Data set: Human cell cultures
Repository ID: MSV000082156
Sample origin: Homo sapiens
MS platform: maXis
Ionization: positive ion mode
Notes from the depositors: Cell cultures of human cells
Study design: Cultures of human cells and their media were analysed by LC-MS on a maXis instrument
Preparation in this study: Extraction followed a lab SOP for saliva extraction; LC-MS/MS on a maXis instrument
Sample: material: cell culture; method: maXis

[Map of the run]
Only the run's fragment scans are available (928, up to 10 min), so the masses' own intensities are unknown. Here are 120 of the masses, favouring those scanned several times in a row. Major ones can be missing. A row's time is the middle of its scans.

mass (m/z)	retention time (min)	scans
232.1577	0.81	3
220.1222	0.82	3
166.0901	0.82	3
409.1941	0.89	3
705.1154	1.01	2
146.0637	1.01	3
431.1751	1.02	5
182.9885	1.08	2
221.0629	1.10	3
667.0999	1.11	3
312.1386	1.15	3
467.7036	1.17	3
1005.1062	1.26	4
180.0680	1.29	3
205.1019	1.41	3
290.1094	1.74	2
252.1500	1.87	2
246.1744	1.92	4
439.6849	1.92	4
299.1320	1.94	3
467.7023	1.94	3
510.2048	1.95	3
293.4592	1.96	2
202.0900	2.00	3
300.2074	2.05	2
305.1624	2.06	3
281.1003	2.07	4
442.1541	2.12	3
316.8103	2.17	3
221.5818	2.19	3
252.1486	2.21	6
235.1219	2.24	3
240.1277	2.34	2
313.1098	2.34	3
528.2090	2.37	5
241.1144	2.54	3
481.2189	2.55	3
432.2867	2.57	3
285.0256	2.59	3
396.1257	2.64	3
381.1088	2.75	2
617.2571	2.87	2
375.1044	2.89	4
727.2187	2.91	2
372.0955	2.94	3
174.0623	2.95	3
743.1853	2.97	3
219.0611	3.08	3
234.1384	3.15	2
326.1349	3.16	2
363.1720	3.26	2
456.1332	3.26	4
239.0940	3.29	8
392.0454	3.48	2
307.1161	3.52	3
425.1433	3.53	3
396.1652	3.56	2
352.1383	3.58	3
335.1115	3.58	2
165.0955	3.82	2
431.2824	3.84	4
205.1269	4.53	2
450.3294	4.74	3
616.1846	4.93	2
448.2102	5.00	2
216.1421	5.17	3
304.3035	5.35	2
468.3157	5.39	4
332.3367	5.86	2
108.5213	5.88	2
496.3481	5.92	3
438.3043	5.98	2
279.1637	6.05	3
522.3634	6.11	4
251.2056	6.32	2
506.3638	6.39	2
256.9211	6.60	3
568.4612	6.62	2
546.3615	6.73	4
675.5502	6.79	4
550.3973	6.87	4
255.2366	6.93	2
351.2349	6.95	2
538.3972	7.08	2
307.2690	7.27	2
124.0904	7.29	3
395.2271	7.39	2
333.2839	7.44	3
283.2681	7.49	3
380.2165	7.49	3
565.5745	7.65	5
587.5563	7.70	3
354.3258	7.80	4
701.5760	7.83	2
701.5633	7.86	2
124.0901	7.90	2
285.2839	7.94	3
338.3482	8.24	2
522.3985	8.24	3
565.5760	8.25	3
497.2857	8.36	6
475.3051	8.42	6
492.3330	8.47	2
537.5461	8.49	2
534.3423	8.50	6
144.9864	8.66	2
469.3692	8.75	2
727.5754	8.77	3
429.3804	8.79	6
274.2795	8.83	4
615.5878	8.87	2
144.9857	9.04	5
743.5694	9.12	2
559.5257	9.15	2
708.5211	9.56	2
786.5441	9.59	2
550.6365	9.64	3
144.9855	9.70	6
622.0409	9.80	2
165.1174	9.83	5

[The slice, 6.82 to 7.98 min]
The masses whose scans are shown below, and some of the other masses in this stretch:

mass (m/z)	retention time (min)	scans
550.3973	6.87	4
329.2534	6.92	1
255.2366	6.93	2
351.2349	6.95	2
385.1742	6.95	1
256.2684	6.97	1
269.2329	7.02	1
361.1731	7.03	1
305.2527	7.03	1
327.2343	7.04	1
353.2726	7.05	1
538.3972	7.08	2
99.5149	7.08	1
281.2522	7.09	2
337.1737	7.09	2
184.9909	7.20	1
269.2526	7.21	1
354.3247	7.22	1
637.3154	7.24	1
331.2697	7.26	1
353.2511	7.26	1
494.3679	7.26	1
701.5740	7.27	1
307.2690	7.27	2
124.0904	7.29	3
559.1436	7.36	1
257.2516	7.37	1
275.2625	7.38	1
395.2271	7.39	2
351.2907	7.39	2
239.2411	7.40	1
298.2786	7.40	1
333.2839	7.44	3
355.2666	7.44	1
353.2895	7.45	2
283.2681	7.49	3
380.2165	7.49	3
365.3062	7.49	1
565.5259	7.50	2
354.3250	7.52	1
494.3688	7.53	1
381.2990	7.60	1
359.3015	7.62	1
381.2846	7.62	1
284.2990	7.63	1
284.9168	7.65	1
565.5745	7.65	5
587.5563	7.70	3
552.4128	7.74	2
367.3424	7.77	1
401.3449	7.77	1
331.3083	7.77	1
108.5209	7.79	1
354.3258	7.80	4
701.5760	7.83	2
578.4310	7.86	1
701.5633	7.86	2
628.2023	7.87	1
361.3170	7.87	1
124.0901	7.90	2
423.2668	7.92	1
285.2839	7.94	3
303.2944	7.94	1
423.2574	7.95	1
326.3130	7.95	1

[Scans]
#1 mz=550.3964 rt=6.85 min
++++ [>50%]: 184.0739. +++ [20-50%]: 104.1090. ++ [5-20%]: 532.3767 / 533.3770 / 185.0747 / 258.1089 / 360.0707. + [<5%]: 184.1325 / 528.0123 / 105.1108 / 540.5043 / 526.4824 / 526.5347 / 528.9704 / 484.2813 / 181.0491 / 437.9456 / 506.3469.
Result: Tentatively the lipid LPC 20:1 (C28H56NO7P, [M+H]+). This scan alone may not settle the call.
Peaks:
- 532.3767 C28H55NO6P+ (loss of H2O)
- 258.1089 C8H21NO6P+
- 184.1325 C10H18NO2+
- 184.0739 C5H15NO4P+
- 181.0491 C9H9O4+
- 104.1090 C5H14NO+

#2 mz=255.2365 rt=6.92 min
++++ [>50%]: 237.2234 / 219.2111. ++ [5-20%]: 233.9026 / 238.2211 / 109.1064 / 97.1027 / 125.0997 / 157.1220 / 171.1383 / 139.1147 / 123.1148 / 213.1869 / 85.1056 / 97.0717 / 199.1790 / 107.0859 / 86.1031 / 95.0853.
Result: Mass differences fit H2O to 237.2234, C3H6 to 213.1869. Ranked ion formulas (unconfirmed): C16H31O2+ 0.73. Assuming C16H31O2+: fragments: 237.2234 C16H29O+, 219.2111 C16H27+, 213.1869 C13H25O2+, 171.1383 C10H19O2+, 157.1220 C9H17O2+, 107.0859 C8H11+, 97.1027 C7H13+, 95.0853 C7H11+.

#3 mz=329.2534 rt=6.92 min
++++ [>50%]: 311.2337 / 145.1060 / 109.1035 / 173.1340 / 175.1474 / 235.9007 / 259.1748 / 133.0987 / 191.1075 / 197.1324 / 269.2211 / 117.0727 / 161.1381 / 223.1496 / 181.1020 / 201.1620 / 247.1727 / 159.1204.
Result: Ion formula probably C22H33O2+. This scan alone may not settle the call.

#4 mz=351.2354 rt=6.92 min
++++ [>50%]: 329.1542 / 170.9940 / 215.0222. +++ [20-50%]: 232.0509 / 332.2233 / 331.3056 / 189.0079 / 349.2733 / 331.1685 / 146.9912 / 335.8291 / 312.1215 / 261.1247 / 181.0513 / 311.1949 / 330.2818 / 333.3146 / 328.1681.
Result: Ion formula probably C22H32NaO2+. This ion alone may not settle the call.

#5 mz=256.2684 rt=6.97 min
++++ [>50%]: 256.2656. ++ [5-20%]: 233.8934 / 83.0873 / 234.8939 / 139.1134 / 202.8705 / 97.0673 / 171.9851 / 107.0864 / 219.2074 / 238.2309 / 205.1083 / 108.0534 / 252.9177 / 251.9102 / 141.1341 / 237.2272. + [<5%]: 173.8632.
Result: No annotation.

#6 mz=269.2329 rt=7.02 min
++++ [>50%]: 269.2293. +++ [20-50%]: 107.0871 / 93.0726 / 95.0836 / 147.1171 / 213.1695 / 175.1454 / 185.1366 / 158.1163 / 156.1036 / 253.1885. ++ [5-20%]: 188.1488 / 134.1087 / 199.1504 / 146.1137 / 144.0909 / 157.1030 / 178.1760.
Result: Mass differences fit C4H8 to 213.1695.

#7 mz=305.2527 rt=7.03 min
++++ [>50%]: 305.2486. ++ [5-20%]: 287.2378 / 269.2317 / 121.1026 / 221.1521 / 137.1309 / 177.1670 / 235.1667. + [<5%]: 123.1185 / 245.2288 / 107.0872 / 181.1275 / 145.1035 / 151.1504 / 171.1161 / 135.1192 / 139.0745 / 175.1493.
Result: Ion formula probably C20H33O2+.
Peaks:
- 305.2486 C20H33O2+ (precursor)
- 287.2378 C20H31O+ (loss of H2O)
- 245.2288 C18H29+ (loss of C2H4O2)
- 221.1521 C14H21O2+ (loss of C6H12)
- 175.1493 C13H19+
- 151.1504 C11H19+
- 145.1035 C11H13+
- 139.0745 C8H11O2+
- 135.1192 C10H15+
- 123.1185 C9H15+
- 121.1026 C9H13+
- 107.0872 C8H11+

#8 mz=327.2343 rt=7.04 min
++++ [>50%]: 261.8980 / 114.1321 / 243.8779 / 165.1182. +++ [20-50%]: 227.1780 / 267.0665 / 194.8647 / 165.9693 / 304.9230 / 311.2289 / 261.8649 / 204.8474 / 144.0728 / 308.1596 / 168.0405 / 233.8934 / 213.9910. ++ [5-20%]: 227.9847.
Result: Ion formula C20H32NaO2+; adduct and structure open. This ion alone may not settle the call.

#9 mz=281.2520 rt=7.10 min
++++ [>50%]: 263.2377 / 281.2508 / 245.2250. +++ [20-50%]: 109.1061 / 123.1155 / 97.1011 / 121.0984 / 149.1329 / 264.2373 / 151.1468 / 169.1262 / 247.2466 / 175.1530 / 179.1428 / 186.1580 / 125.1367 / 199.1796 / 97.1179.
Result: Ion formula probably C18H33O2+. Some main peaks are unassigned, so the spectrum may be mixed.

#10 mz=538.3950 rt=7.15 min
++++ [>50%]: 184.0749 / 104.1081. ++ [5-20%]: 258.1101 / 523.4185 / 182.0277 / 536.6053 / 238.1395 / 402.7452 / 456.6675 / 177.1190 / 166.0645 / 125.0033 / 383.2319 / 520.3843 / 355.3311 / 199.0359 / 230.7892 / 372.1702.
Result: C27H57NO7P+; most likely C27H56NO7P as [M+H]+. No structure assigned. Class: Glycerophospholipids.
Peaks:
- 520.3843 C27H55NO6P+ (loss of H2O)
- 258.1101 C8H21NO6P+
- 199.0359 C5H12O6P+
- 104.1081 C5H14NO+

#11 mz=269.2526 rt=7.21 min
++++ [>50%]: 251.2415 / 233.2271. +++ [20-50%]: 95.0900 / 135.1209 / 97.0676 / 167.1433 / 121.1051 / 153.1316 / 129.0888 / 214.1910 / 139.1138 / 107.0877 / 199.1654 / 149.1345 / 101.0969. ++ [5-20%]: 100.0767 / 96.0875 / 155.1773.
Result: Mass differences fit H2O to 251.2415. Fragments with one fitting formula: 139.1138 C9H15O+.

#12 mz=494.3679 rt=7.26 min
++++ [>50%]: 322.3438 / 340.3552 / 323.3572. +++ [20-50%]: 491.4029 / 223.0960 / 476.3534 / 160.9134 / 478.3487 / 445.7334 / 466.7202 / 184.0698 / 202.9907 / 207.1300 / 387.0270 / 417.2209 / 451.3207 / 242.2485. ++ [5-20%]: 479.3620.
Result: Ion formula probably C25H53NO6P+. This scan alone may not settle the call.

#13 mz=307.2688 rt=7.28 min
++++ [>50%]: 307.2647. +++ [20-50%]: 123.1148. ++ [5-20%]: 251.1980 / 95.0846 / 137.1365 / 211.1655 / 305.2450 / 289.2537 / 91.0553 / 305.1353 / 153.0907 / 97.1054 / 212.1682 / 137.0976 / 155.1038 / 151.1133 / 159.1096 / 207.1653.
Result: Ion formula probably C20H35O2+. This scan alone may not settle the call.

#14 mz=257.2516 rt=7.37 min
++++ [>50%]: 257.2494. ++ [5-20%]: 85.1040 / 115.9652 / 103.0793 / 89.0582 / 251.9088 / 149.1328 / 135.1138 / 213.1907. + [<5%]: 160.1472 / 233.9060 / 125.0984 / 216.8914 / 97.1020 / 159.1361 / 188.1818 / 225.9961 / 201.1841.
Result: Ion formula probably C16H33O2+. This scan alone may not settle the call.

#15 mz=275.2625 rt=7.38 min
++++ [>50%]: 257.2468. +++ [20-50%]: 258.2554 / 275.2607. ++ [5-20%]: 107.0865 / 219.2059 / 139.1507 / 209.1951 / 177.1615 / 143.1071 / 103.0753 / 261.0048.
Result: Ranked ion formulas (unconfirmed): C16H35O3+ 0.26.

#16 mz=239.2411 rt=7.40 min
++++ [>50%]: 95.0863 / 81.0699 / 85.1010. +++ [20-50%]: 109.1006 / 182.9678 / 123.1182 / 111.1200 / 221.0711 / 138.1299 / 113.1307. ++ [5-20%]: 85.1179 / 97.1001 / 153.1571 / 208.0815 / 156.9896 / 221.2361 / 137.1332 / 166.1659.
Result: [M+H-H2O]+ of C16H32O2; a weak lead is Palmitic acid, CCCCCCCCCCCCCCCC(=O)O or something close to it. Class: Fatty Acyls. This scan alone may not settle the call.
Peaks:
- 137.1332 C10H17+
- 123.1182 C9H15+
- 109.1006 C8H13+
- 97.1001 C7H13+
- 95.0863 C7H11+
- 85.1010 C6H13+
- 81.0699 C6H9+

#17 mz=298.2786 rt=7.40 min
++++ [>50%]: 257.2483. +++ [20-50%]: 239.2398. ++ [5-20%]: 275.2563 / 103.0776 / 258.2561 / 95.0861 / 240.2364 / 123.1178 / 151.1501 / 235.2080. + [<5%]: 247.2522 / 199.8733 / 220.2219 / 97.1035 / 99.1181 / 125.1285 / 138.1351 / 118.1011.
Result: Ion formula C18H36NO2+; adduct and structure open.
Peaks:
- 257.2483 C16H33O2+ (loss of C2H3N)
- 239.2398 C16H31O+ (loss of C2H5NO)
- 235.2080 C16H27O+
- 151.1501 C11H19+
- 123.1178 C9H15+
- 103.0776 C5H11O2+
- 99.1181 C7H15+
- 95.0861 C7H11+

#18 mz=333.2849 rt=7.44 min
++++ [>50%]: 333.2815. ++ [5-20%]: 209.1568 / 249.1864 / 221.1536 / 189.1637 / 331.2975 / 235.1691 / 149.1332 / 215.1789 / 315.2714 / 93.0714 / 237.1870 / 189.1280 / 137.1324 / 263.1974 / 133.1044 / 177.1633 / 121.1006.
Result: Ion formula probably C22H37O2+. This scan alone may not settle the call.
Peaks:
- 333.2815 C22H37O2+ (precursor)
- 315.2714 C22H35O+ (loss of H2O)
- 249.1864 C16H25O2+ (loss of C6H12)
- 237.1870 C15H25O2+ (loss of C7H12)
- 235.1691 C15H23O2+ (loss of C7H14)
- 221.1536 C14H21O2+
- 215.1789 C16H23+
- 209.1568 C13H21O2+
- 189.1637 C14H21+
- 189.1280 C13H17O+
- 177.1633 C13H21+
- 149.1332 C11H17+
- 137.1324 C10H17+
- 121.1006 C9H13+
- 93.0714 C7H9+

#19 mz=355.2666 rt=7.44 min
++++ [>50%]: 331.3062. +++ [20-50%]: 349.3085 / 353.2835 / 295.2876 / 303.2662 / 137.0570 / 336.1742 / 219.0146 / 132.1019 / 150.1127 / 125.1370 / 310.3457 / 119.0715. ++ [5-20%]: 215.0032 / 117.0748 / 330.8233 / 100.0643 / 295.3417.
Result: Ion formula probably C22H36NaO2+. This ion alone may not settle the call.

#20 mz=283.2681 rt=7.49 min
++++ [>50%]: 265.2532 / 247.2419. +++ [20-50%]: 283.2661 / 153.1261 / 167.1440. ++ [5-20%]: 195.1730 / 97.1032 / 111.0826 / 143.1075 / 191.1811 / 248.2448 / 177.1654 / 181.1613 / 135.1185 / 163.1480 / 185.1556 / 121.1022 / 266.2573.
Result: Ion formula C18H35O2+; adduct and structure open.
Peaks:
- 283.2661 C18H35O2+ (precursor)
- 265.2532 C18H33O+ (loss of H2O)
- 247.2419 C18H31+ (loss of 2 H2O)
- 195.1730 C13H23O+ (loss of C5H12O)
- 185.1556 C11H21O2+ (loss of C7H14)
- 181.1613 C12H21O+
- 167.1440 C11H19O+
- 143.1075 C8H15O2+
- 135.1185 C10H15+
- 121.1022 C9H13+
- 111.0826 C7H11O+
- 97.1032 C7H13+

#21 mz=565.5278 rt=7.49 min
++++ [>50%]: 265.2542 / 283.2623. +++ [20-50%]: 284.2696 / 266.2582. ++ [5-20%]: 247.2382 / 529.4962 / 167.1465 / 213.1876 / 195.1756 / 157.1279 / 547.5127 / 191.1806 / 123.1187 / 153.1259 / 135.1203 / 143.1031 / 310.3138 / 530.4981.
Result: Ion formula C36H69O4+; adduct and structure open.
Peaks:
- 547.5127 C36H67O3+ (loss of H2O)
- 529.4962 C36H65O2+ (loss of 2 H2O)
- 283.2623 C18H35O2+
- 265.2542 C18H33O+
- 213.1876 C13H25O2+
- 195.1756 C13H23O+
- 191.1806 C14H23+
- 123.1187 C9H15+

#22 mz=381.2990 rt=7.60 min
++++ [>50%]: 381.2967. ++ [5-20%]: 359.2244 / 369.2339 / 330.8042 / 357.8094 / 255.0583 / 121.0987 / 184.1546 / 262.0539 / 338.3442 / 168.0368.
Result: Ion formula probably C21H42NaO4+. This ion alone may not settle the call.

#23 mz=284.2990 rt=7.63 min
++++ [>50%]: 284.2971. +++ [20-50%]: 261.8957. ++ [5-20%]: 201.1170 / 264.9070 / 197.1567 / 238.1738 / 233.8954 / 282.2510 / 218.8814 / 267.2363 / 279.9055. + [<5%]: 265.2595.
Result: Ion formula probably C18H38NO+. This scan alone may not settle the call.

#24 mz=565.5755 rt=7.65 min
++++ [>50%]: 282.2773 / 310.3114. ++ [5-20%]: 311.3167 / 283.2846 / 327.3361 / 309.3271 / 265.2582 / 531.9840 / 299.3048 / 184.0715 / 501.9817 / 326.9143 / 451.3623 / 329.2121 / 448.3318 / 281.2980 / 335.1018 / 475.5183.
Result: [M+H]+ of C36H72N2O2; a weak lead is N-[2-(hexadecanoylamino)ethyl]octadecanamide, CCCCCCCCCCCCCCCCCC(=O)NCCNC(=O)CCCCCCCCCCCCCCC or something close to it. This scan alone may not settle the call.
Peaks:
- 327.3361 C20H43N2O+
- 310.3114 C20H40NO+
- 309.3271 C20H41N2+
- 299.3048 C18H39N2O+
- 282.2773 C18H36NO+
- 281.2980 C18H37N2+

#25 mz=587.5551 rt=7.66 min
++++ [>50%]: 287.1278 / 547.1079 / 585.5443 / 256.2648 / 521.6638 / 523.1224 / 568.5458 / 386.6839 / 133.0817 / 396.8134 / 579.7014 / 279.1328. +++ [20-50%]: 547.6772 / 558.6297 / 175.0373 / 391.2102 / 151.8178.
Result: Elutes with scan 24, and together they fit one molecule, C36H72N2O2, as [M+H]+ there and [M+Na]+ here. The ion is then C36H72N2NaO2+.

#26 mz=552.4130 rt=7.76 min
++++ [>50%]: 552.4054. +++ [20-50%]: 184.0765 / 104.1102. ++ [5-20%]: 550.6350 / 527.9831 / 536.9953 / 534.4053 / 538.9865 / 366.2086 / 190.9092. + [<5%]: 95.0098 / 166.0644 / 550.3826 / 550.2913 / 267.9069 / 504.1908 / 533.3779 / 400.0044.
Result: Ion formula probably C28H59NO7P+. This scan alone may not settle the call.

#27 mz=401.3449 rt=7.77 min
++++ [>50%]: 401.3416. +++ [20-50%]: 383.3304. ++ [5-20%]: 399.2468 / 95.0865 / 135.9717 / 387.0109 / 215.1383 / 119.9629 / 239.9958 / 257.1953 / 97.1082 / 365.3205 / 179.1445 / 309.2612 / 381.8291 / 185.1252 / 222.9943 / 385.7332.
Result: Ion formula C27H45O2+; adduct and structure open.

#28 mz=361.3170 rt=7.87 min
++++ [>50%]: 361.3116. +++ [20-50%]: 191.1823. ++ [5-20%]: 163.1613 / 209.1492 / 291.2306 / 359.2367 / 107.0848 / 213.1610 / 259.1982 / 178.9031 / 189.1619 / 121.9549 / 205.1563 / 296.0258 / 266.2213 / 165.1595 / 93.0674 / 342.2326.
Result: Not annotated.

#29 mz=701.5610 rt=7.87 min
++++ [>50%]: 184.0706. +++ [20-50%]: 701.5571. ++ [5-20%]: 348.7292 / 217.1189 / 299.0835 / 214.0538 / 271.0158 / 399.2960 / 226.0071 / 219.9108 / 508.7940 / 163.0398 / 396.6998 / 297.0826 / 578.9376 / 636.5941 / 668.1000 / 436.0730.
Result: Ion formula probably C39H78N2O6P+.

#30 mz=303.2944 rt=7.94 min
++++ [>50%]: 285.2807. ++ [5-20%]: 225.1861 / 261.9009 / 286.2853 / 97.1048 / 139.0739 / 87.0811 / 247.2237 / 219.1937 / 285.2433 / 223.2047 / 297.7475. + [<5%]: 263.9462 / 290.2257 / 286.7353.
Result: Mass differences fit H2O to 285.2807. Ranked ion formulas (unconfirmed): C18H39O3+ 0.46.

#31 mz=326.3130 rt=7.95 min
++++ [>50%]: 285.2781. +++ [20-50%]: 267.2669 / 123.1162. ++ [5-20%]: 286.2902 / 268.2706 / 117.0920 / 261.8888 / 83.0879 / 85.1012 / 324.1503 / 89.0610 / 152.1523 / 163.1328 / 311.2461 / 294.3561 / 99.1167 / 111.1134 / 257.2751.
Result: Fragments with one fitting formula: 99.1167 C7H15+, 89.0610 C4H9O2+, 85.1012 C6H13+.

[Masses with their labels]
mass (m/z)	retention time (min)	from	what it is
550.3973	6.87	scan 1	tentatively LPC 20:1, C28H56NO7P [M+H]+
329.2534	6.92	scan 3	tentatively C22H33O2+
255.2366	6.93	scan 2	unlabelled
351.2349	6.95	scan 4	tentatively C22H32NaO2+
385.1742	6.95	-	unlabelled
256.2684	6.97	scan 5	unlabelled
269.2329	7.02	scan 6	unlabelled
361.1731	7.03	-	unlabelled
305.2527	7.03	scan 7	tentatively C20H33O2+
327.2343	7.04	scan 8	probably C20H32NaO2+
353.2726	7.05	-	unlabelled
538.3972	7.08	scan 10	probably C27H56NO7P [M+H]+
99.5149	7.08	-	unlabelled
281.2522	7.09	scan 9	tentatively C18H33O2+ (the spectrum may be mixed)
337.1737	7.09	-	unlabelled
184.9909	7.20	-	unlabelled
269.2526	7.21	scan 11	unlabelled
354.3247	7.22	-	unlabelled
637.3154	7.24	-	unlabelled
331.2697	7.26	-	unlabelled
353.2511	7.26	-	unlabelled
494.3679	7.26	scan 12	tentatively C25H53NO6P+
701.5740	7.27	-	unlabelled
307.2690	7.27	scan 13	tentatively C20H35O2+
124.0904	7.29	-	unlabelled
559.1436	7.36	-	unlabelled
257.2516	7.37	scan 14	tentatively C16H33O2+
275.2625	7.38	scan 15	unlabelled
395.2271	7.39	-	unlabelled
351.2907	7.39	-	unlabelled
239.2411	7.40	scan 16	tentatively Palmitic acid or an isomer, C16H32O2 [M+H-H2O]+
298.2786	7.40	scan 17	C18H36NO2+
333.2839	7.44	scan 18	tentatively C22H37O2+
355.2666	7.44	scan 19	tentatively C22H36NaO2+
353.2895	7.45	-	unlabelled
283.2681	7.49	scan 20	C18H35O2+
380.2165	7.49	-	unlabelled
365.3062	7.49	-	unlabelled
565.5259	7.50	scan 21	C36H69O4+
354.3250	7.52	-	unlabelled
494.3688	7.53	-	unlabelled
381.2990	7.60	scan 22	tentatively C21H42NaO4+
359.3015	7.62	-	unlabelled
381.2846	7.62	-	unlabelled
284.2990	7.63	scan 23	tentatively C18H38NO+
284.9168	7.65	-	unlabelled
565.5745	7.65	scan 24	tentatively N-[2-(hexadecanoylamino)ethyl]octadecanamide or an isomer, C36H72N2O2 [M+H]+, usually a lab contaminant
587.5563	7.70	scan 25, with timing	probably [M+Na]+ of the molecule that gives 565.5745 (tentatively N-[2-(hexadecanoylamino)ethyl]octadecanamide or an isomer), usually a lab contaminant
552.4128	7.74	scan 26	tentatively C28H59NO7P+
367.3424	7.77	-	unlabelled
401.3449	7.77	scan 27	probably C27H45O2+
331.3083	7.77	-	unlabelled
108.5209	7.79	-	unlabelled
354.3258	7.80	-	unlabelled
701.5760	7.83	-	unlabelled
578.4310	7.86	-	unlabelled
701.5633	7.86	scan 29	tentatively C39H78N2O6P+
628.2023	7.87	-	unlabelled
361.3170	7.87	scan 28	unlabelled
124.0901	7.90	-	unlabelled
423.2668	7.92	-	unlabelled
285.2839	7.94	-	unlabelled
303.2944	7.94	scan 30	unlabelled
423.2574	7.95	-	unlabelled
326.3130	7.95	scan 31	unlabelled

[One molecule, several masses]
- At 7.65 min, 2 masses probably come from one molecule, tentatively N-[2-(hexadecanoylamino)ethyl]octadecanamide or an isomer (C36H72N2O2), usually a lab contaminant: 565.5745 [M+H]+ and 587.5563 [M+Na]+.